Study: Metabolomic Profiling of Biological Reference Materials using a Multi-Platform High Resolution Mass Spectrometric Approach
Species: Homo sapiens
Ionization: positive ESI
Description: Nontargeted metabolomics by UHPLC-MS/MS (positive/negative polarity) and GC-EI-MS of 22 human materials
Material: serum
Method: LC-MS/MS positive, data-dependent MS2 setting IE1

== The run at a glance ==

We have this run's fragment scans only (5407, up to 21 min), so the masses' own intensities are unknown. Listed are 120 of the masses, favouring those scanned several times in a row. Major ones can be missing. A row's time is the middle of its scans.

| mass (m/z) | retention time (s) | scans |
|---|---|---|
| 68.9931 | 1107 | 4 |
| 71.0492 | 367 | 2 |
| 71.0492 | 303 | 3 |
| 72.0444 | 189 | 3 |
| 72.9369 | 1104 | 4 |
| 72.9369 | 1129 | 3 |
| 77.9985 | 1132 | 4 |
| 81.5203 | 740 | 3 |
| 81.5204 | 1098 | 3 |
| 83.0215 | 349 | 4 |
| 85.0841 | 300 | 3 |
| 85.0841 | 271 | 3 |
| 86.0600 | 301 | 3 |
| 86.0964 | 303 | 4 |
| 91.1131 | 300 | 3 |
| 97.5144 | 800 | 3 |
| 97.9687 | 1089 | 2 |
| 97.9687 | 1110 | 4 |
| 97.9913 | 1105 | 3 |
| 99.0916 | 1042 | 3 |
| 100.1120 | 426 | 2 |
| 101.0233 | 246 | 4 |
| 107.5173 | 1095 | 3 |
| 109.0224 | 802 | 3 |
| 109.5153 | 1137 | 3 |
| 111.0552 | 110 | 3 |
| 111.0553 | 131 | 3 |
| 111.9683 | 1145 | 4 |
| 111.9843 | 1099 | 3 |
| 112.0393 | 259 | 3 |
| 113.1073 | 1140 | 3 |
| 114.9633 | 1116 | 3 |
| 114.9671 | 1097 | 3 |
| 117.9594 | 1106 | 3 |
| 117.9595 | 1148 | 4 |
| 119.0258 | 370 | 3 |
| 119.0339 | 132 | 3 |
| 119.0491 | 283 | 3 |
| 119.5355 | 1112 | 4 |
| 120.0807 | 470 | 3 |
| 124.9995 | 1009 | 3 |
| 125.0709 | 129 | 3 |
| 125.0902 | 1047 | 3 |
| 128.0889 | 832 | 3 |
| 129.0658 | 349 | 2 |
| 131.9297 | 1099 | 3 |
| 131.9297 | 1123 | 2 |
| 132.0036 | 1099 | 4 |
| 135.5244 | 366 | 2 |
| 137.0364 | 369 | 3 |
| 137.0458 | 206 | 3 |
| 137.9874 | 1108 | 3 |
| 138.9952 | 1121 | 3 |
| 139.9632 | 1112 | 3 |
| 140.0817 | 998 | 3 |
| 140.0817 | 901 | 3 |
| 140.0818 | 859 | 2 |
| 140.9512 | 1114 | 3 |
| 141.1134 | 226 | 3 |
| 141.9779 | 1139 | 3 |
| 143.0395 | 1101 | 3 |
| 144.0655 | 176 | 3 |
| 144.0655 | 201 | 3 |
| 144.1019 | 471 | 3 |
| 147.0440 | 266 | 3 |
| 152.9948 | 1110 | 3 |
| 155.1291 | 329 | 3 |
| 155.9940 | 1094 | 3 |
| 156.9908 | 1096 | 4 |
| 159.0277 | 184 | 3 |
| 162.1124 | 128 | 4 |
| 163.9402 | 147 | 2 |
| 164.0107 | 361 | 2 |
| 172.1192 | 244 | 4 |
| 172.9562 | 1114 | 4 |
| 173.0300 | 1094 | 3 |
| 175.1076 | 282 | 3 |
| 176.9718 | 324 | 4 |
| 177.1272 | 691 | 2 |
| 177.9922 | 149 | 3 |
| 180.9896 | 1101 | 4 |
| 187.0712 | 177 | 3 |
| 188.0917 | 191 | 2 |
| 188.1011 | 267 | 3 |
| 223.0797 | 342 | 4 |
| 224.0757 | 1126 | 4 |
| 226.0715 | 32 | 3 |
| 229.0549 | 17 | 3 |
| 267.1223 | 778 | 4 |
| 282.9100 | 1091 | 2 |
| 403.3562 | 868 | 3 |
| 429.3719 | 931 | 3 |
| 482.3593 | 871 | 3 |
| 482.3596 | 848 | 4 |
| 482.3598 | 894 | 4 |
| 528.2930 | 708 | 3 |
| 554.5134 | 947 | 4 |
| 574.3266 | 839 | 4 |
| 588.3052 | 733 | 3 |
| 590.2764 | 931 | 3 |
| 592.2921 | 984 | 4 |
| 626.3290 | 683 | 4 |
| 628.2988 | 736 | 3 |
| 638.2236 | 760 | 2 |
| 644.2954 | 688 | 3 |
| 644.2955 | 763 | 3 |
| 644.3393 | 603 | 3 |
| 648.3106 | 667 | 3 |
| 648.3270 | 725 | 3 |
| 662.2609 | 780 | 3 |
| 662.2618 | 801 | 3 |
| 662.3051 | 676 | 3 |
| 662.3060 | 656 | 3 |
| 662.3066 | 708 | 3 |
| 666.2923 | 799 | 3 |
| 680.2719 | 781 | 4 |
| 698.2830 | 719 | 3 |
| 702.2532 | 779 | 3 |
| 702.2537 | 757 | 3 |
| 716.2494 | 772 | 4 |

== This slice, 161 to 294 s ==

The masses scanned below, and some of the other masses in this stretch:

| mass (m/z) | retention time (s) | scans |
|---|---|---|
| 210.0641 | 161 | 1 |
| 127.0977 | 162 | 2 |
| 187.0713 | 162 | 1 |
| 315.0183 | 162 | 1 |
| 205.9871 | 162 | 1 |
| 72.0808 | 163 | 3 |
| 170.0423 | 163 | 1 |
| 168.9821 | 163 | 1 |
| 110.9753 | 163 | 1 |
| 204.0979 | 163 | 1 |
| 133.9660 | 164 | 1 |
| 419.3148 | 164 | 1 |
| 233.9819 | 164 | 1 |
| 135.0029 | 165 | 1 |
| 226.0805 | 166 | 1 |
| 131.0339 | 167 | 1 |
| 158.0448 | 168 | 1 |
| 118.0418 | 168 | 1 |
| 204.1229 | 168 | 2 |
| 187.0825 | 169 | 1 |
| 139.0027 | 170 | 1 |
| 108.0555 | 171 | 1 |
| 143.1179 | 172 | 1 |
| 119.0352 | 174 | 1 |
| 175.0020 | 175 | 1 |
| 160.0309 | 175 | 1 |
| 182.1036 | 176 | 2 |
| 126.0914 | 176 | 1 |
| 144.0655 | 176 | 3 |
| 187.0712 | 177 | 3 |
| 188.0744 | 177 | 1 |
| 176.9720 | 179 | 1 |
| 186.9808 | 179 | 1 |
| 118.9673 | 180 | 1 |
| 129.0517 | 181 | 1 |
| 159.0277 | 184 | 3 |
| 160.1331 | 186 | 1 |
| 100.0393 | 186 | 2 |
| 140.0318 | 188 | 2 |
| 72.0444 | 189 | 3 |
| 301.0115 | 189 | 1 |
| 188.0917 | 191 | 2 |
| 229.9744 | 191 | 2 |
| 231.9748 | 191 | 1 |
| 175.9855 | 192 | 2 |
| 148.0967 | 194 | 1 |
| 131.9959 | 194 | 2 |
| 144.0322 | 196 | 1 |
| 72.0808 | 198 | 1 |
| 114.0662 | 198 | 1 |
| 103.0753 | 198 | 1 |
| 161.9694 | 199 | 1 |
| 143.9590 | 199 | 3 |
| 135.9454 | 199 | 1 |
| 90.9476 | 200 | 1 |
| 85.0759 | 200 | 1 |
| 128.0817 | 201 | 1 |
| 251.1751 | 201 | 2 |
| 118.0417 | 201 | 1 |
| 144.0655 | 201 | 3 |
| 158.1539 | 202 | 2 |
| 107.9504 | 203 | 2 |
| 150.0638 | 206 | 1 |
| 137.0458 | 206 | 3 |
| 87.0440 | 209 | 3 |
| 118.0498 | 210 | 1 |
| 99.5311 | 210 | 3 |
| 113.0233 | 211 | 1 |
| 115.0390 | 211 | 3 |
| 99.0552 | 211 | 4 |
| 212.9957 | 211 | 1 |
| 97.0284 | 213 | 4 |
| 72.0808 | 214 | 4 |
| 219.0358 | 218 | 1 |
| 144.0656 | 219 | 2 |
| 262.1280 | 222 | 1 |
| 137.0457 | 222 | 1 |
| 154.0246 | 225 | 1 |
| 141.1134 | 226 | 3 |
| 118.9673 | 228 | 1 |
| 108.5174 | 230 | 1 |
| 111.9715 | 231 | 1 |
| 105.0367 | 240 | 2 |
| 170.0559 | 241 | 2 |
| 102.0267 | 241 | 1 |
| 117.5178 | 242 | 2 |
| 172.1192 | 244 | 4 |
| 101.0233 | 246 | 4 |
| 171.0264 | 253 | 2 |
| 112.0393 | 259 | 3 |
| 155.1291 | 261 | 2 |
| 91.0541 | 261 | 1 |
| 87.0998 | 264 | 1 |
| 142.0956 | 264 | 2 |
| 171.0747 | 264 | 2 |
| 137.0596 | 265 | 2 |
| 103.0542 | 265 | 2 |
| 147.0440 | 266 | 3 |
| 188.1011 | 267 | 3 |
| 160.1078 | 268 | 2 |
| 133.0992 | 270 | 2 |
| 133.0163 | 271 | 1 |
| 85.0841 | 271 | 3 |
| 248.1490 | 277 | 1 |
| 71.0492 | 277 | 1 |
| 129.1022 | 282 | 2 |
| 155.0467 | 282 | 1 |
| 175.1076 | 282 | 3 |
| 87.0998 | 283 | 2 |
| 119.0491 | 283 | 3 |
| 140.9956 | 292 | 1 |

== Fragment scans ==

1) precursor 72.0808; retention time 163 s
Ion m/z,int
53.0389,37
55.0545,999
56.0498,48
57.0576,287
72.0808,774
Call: Ion formula C4H10N+; adduct and structure open. (p = 1.00).
Fragment ions:
72.0808: C4H10N+ (precursor)
56.0498: C3H6N+
55.0545: C4H7+

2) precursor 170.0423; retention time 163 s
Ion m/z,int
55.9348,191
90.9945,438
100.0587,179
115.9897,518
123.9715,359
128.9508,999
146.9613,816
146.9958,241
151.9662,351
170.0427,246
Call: Ion formula C5H9NNaO4+; adduct and structure open. Another ion of the same compound would help confirm this.

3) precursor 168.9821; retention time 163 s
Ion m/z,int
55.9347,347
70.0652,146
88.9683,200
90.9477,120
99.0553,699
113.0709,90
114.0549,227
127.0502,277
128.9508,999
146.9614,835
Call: Reads as iron adduct ion (FeC5H7NO2+). (p = 0.97)

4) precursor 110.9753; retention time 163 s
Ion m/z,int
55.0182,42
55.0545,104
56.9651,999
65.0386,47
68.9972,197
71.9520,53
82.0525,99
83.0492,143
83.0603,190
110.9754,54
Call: Reads as calcium adduct ion (CaC3H3O2+). (p = 0.67)

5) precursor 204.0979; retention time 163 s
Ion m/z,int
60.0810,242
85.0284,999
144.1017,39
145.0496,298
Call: Ion formula probably C7H14N3O4+. Another ion of the same compound would help confirm this. (p = 0.86).
Fragment ions:
145.0496: C6H9O4+
85.0284: C4H5O2+
60.0810: C3H10N+

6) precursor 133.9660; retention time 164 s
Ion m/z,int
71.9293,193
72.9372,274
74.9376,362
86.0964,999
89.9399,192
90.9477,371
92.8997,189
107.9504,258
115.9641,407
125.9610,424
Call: Reads as inorganic or metal-containing ion. (p = 0.80)

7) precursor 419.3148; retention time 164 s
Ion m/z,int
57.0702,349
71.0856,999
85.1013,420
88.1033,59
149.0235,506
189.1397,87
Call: Ion C26H43O4+, likely [M+H]+ of C26H42O4; structure open. (p = 0.97). Class: Benzene and substituted derivatives.
Fragment ions:
149.0235: C8H5O3+
85.1013: C6H13+
71.0856: C5H11+
57.0702: C4H9+

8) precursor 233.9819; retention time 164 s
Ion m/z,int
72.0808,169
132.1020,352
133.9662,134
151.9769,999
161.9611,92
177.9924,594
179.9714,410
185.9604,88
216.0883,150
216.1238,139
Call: Reads as metal adduct ion. (p = 0.51)

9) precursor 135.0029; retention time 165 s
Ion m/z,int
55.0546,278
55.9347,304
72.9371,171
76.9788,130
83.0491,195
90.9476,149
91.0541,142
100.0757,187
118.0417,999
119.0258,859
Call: Formula: undetermined. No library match.

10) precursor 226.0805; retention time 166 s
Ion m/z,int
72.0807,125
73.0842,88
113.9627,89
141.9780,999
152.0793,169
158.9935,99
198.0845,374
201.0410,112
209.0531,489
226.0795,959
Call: Ion formula probably C7H13N3NaO4+. A better scan would help confirm this. (p = 0.82).
Fragment ions:
226.0795: C7H13N3NaO4+ (precursor)
209.0531: C7H10N2NaO4+
198.0845: C6H13N3NaO3+
152.0793: C5H11N3NaO+
72.0807: C4H10N+

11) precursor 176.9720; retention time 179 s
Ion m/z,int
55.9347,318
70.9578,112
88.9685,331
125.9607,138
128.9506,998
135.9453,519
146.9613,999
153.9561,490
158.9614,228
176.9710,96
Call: Reads as inorganic or metal-containing ion. (p = 0.80)

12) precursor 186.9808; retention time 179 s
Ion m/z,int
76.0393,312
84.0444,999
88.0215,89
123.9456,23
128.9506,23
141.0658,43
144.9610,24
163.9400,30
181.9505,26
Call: Formula: undetermined. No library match.

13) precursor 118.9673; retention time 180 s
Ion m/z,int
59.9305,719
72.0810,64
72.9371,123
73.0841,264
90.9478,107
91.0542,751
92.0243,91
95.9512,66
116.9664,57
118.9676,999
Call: Reads as inorganic or metal-containing ion. (p = 0.80)

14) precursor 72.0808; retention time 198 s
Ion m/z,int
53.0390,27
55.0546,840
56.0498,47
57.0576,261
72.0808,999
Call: Ion formula C4H10N+; adduct and structure open. (p = 1.00).
Fragment ions:
72.0808: C4H10N+ (precursor)
56.0498: C3H6N+
55.0546: C4H7+

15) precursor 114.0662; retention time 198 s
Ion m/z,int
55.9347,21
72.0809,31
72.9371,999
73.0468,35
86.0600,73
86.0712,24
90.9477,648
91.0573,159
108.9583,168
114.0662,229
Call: Ion formula C4H8N3O+; adduct and structure open. A better scan would help confirm this. Some main peaks are unassigned, so the spectrum may be mixed.

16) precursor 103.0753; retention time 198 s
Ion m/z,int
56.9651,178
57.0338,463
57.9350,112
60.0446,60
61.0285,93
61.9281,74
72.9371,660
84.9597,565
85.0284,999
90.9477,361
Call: Ion C5H11O2+, likely [M+H]+ of C5H10O2; structure open. Some main peaks are unassigned, so the spectrum may be mixed.

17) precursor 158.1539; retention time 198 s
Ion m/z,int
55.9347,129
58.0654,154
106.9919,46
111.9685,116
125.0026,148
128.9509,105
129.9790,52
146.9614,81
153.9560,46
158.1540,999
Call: [M+H]+ of C9H19NO; best candidate, uncertain: 2,2,6,6-Tetramethyl-4-piperidinol, CC1(C)CC(O)CC(C)(C)N1.

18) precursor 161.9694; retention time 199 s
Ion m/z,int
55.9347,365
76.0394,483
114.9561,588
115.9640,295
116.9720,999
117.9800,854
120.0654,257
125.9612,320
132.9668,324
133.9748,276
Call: Reads as inorganic or metal-containing ion. (p = 0.65)

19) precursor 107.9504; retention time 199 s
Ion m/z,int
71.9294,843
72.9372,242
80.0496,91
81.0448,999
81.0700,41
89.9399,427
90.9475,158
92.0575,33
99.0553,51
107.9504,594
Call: Reads as inorganic or metal-containing ion. (p = 0.80)

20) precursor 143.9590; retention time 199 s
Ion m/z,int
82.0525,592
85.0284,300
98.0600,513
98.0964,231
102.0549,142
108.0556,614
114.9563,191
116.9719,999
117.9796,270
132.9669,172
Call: Reads as inorganic or metal-containing ion. (p = 0.80)

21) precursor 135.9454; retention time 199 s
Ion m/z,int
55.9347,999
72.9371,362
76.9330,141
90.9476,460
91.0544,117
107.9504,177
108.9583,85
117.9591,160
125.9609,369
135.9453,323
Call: Reads as inorganic or metal-containing ion. (p = 0.80)

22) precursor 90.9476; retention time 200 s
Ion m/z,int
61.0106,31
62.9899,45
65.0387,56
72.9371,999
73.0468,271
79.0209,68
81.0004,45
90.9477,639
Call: Precursor loses H2O to 72.9371. Formula: undetermined. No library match.

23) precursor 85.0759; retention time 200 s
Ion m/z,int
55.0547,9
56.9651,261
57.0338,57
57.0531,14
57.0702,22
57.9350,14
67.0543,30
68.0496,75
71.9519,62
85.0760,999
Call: Ion formula probably C4H9N2+.

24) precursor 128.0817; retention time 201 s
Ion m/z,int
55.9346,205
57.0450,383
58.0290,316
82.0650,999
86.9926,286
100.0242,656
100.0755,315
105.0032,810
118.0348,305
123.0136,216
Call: Ion formula probably C5H10N3O+.

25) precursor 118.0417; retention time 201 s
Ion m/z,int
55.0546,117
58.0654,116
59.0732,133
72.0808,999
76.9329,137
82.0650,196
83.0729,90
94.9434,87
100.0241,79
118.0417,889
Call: Precursor loses HCl to 82.0650. Low-mass fragments fit 82.0650 C5H8N+, 58.0654 C3H8N+, 55.0546 C4H7+. Formula: undetermined. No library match.

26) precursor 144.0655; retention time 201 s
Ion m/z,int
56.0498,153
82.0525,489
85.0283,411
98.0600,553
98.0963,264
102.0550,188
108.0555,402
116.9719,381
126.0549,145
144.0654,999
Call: Ion formula C6H10NO3+; adduct and structure open. A better scan would help confirm this.

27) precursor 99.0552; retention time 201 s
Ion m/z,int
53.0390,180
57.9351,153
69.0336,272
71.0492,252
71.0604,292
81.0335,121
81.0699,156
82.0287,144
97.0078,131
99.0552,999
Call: Ion formula C4H7N2O+; adduct and structure open.

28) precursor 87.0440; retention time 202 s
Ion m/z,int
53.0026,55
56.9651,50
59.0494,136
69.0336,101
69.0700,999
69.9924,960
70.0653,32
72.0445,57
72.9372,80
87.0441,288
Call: Ion C4H7O2+, likely [M+H]+ of C4H6O2; structure open. Some main peaks are unassigned, so the spectrum may be mixed.

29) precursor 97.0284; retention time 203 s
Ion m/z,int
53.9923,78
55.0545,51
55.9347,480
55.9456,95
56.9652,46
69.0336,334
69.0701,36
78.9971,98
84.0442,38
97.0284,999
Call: Ion formula probably C5H5O2+.

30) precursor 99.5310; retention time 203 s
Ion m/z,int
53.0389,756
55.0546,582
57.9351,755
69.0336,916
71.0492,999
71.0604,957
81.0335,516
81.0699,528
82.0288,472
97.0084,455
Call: Formula: undetermined. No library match.

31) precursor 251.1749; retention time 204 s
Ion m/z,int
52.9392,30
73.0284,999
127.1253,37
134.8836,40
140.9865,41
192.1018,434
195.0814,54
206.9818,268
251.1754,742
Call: Ion formula probably C14H23N2O2+. (p = 0.77).
Fragment ions:
251.1754: C14H23N2O2+ (precursor)
192.1018: C11H14NO2+
73.0284: C3H5O2+

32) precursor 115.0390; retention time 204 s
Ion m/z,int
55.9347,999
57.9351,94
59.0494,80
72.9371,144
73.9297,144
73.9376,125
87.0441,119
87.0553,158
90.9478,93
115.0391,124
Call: Ion formula C5H7O3+; adduct and structure open. A better scan would help confirm this. Some main peaks are unassigned, so the spectrum may be mixed.

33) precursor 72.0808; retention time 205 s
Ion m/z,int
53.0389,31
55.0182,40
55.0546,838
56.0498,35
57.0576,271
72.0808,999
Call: Ion formula C4H10N+; adduct and structure open. (p = 1.00).
Fragment ions:
72.0808: C4H10N+ (precursor)
56.0498: C3H6N+
55.0546: C4H7+

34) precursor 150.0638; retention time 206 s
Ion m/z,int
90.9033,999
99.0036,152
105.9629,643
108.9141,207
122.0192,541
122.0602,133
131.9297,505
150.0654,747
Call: Ion formula probably C5H9N3NaO+. Another ion of the same compound would help confirm this.

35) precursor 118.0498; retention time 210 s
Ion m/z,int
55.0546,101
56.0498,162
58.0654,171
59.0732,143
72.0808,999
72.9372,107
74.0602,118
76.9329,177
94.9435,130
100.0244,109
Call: Ion C4H8NO3+, likely [M+H]+ of C4H7NO3; structure open.

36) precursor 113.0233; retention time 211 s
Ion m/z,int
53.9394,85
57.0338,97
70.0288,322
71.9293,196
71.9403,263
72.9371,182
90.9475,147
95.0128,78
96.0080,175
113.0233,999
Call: Precursor loses H2O to 95.0128. Low-mass fragments fit 95.0128 C5H3O2+, 57.0338 C3H5O+. Formula: undetermined. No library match.

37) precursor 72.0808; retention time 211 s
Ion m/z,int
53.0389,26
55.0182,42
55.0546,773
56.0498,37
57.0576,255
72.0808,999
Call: Ion formula C4H10N+; adduct and structure open. (p = 1.00).
Fragment ions:
72.0808: C4H10N+ (precursor)
56.0498: C3H6N+
55.0546: C4H7+

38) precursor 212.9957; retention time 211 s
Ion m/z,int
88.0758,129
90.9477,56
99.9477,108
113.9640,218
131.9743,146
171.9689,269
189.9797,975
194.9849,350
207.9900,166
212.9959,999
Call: Reads as inorganic or metal-containing ion. (p = 0.80)

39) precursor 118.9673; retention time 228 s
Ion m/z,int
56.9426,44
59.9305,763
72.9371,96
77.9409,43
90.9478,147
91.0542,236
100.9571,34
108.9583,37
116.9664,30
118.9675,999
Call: Reads as inorganic or metal-containing ion. (p = 0.80)

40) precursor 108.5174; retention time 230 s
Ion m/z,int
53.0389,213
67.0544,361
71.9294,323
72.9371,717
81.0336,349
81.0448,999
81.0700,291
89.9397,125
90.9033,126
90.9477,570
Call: Formula: undetermined. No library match.

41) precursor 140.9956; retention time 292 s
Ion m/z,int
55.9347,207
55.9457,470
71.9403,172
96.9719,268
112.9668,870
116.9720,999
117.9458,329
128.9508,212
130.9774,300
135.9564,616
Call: Reads as inorganic or metal-containing ion. (p = 0.80)

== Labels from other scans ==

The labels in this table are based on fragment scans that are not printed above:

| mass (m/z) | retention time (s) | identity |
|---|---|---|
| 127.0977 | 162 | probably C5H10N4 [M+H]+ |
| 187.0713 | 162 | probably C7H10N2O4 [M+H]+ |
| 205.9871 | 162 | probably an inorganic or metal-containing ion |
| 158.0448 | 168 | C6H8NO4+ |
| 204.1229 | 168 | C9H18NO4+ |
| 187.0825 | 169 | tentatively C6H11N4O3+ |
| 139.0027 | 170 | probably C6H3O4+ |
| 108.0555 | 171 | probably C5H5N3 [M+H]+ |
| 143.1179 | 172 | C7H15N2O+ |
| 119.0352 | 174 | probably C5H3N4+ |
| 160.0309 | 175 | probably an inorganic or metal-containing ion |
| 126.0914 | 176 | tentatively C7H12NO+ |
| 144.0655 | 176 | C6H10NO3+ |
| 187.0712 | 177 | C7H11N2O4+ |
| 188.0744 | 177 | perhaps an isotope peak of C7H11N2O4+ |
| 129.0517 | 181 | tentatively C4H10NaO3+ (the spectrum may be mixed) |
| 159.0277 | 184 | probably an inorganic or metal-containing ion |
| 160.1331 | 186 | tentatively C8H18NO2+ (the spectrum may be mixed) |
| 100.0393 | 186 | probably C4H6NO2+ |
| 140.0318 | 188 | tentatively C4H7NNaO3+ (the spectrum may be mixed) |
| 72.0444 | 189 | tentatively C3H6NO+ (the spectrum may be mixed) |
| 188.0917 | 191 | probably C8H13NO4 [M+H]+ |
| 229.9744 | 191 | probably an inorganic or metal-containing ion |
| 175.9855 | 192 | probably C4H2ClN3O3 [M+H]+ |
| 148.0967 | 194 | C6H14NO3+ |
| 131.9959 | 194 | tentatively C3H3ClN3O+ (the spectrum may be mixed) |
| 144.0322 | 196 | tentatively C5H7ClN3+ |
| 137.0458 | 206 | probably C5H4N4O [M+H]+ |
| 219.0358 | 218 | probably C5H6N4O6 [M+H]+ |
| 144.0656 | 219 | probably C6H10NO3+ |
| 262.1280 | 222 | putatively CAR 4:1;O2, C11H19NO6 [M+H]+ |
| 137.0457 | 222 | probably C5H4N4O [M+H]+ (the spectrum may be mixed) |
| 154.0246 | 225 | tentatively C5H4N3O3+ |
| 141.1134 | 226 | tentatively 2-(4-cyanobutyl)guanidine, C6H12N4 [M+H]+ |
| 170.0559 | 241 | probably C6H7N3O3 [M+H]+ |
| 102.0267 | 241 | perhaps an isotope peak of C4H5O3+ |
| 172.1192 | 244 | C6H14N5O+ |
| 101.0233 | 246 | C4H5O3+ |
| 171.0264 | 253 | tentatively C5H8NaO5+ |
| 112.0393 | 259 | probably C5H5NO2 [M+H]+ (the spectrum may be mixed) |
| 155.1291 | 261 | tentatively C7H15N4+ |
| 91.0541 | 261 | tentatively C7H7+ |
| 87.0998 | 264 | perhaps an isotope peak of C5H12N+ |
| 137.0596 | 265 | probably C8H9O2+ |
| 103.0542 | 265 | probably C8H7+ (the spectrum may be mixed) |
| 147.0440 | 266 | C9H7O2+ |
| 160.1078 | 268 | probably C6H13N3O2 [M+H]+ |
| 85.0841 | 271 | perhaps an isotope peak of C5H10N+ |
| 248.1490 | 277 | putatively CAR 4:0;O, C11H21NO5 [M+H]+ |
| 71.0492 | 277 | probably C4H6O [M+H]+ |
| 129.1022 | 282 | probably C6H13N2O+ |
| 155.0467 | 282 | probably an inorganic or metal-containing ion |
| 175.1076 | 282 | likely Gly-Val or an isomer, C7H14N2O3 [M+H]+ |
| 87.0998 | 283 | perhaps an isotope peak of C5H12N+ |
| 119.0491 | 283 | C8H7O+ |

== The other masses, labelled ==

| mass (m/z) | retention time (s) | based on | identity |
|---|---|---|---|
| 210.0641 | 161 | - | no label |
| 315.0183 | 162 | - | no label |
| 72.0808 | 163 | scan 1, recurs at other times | C4H10N+ (perhaps background, or a peak's tail) |
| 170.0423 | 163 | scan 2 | probably C5H9NNaO4+ |
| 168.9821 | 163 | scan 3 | probably an iron adduct ion |
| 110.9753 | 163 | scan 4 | probably a calcium adduct ion |
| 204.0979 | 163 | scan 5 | tentatively C7H14N3O4+ |
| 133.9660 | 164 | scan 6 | probably an inorganic or metal-containing ion |
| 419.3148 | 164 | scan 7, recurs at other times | probably C26H42O4 [M+H]+ (perhaps background, or a peak's tail) |
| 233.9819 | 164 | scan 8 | probably a metal adduct ion |
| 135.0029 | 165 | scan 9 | no label |
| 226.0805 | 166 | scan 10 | tentatively C7H13N3NaO4+ |
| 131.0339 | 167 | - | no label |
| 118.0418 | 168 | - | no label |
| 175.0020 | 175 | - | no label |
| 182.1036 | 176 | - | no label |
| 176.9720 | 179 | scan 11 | probably an inorganic or metal-containing ion |
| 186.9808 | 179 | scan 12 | no label |
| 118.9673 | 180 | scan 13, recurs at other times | probably an inorganic or metal-containing ion (perhaps background, or a peak's tail) |
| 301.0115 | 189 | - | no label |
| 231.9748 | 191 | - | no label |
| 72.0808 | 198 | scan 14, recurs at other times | C4H10N+ (perhaps background, or a peak's tail) |
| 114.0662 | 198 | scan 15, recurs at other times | probably C4H8N3O+ (the spectrum may be mixed) (perhaps background, or a peak's tail) |
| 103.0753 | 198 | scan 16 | probably C5H10O2 [M+H]+ (the spectrum may be mixed) |
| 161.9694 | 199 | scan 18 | probably an inorganic or metal-containing ion |
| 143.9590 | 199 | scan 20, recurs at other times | probably an inorganic or metal-containing ion (perhaps background, or a peak's tail) |
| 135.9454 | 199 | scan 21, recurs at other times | probably an inorganic or metal-containing ion (perhaps background, or a peak's tail) |
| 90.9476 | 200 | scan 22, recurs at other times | no label (perhaps background, or a peak's tail) |
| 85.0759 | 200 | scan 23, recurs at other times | tentatively C4H9N2+ (perhaps background, or a peak's tail) |
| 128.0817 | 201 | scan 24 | tentatively C5H10N3O+ |
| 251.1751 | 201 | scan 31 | tentatively C14H23N2O2+ |
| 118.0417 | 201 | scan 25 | no label |
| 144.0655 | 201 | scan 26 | probably C6H10NO3+ |
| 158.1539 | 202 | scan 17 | tentatively 2,2,6,6-Tetramethyl-4-piperidinol, C9H19NO [M+H]+, usually a lab contaminant |
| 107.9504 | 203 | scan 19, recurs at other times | probably an inorganic or metal-containing ion (perhaps background, or a peak's tail) |
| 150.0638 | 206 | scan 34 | tentatively C5H9N3NaO+ |
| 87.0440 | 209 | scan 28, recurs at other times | probably C4H6O2 [M+H]+ (the spectrum may be mixed) (perhaps background, or a peak's tail) |
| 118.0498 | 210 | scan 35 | probably C4H7NO3 [M+H]+ |
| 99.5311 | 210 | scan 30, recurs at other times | no label (perhaps background, or a peak's tail) |
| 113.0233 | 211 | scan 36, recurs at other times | no label (perhaps background, or a peak's tail) |
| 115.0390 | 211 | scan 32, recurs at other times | probably C5H7O3+ (the spectrum may be mixed) (perhaps background, or a peak's tail) |
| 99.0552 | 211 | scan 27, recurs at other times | probably C4H7N2O+ (perhaps background, or a peak's tail) |
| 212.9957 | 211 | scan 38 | probably an inorganic or metal-containing ion |
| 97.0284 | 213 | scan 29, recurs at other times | tentatively C5H5O2+ (perhaps background, or a peak's tail) |
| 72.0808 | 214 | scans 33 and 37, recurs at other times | C4H10N+ (perhaps background, or a peak's tail) |
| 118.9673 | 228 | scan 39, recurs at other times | probably an inorganic or metal-containing ion (perhaps background, or a peak's tail) |
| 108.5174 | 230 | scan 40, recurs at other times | no label (perhaps background, or a peak's tail) |
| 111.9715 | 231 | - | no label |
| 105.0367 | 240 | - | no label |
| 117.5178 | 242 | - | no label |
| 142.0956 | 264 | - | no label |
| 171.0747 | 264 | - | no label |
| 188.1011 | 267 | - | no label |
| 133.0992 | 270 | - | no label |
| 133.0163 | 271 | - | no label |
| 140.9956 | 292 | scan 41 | probably an inorganic or metal-containing ion |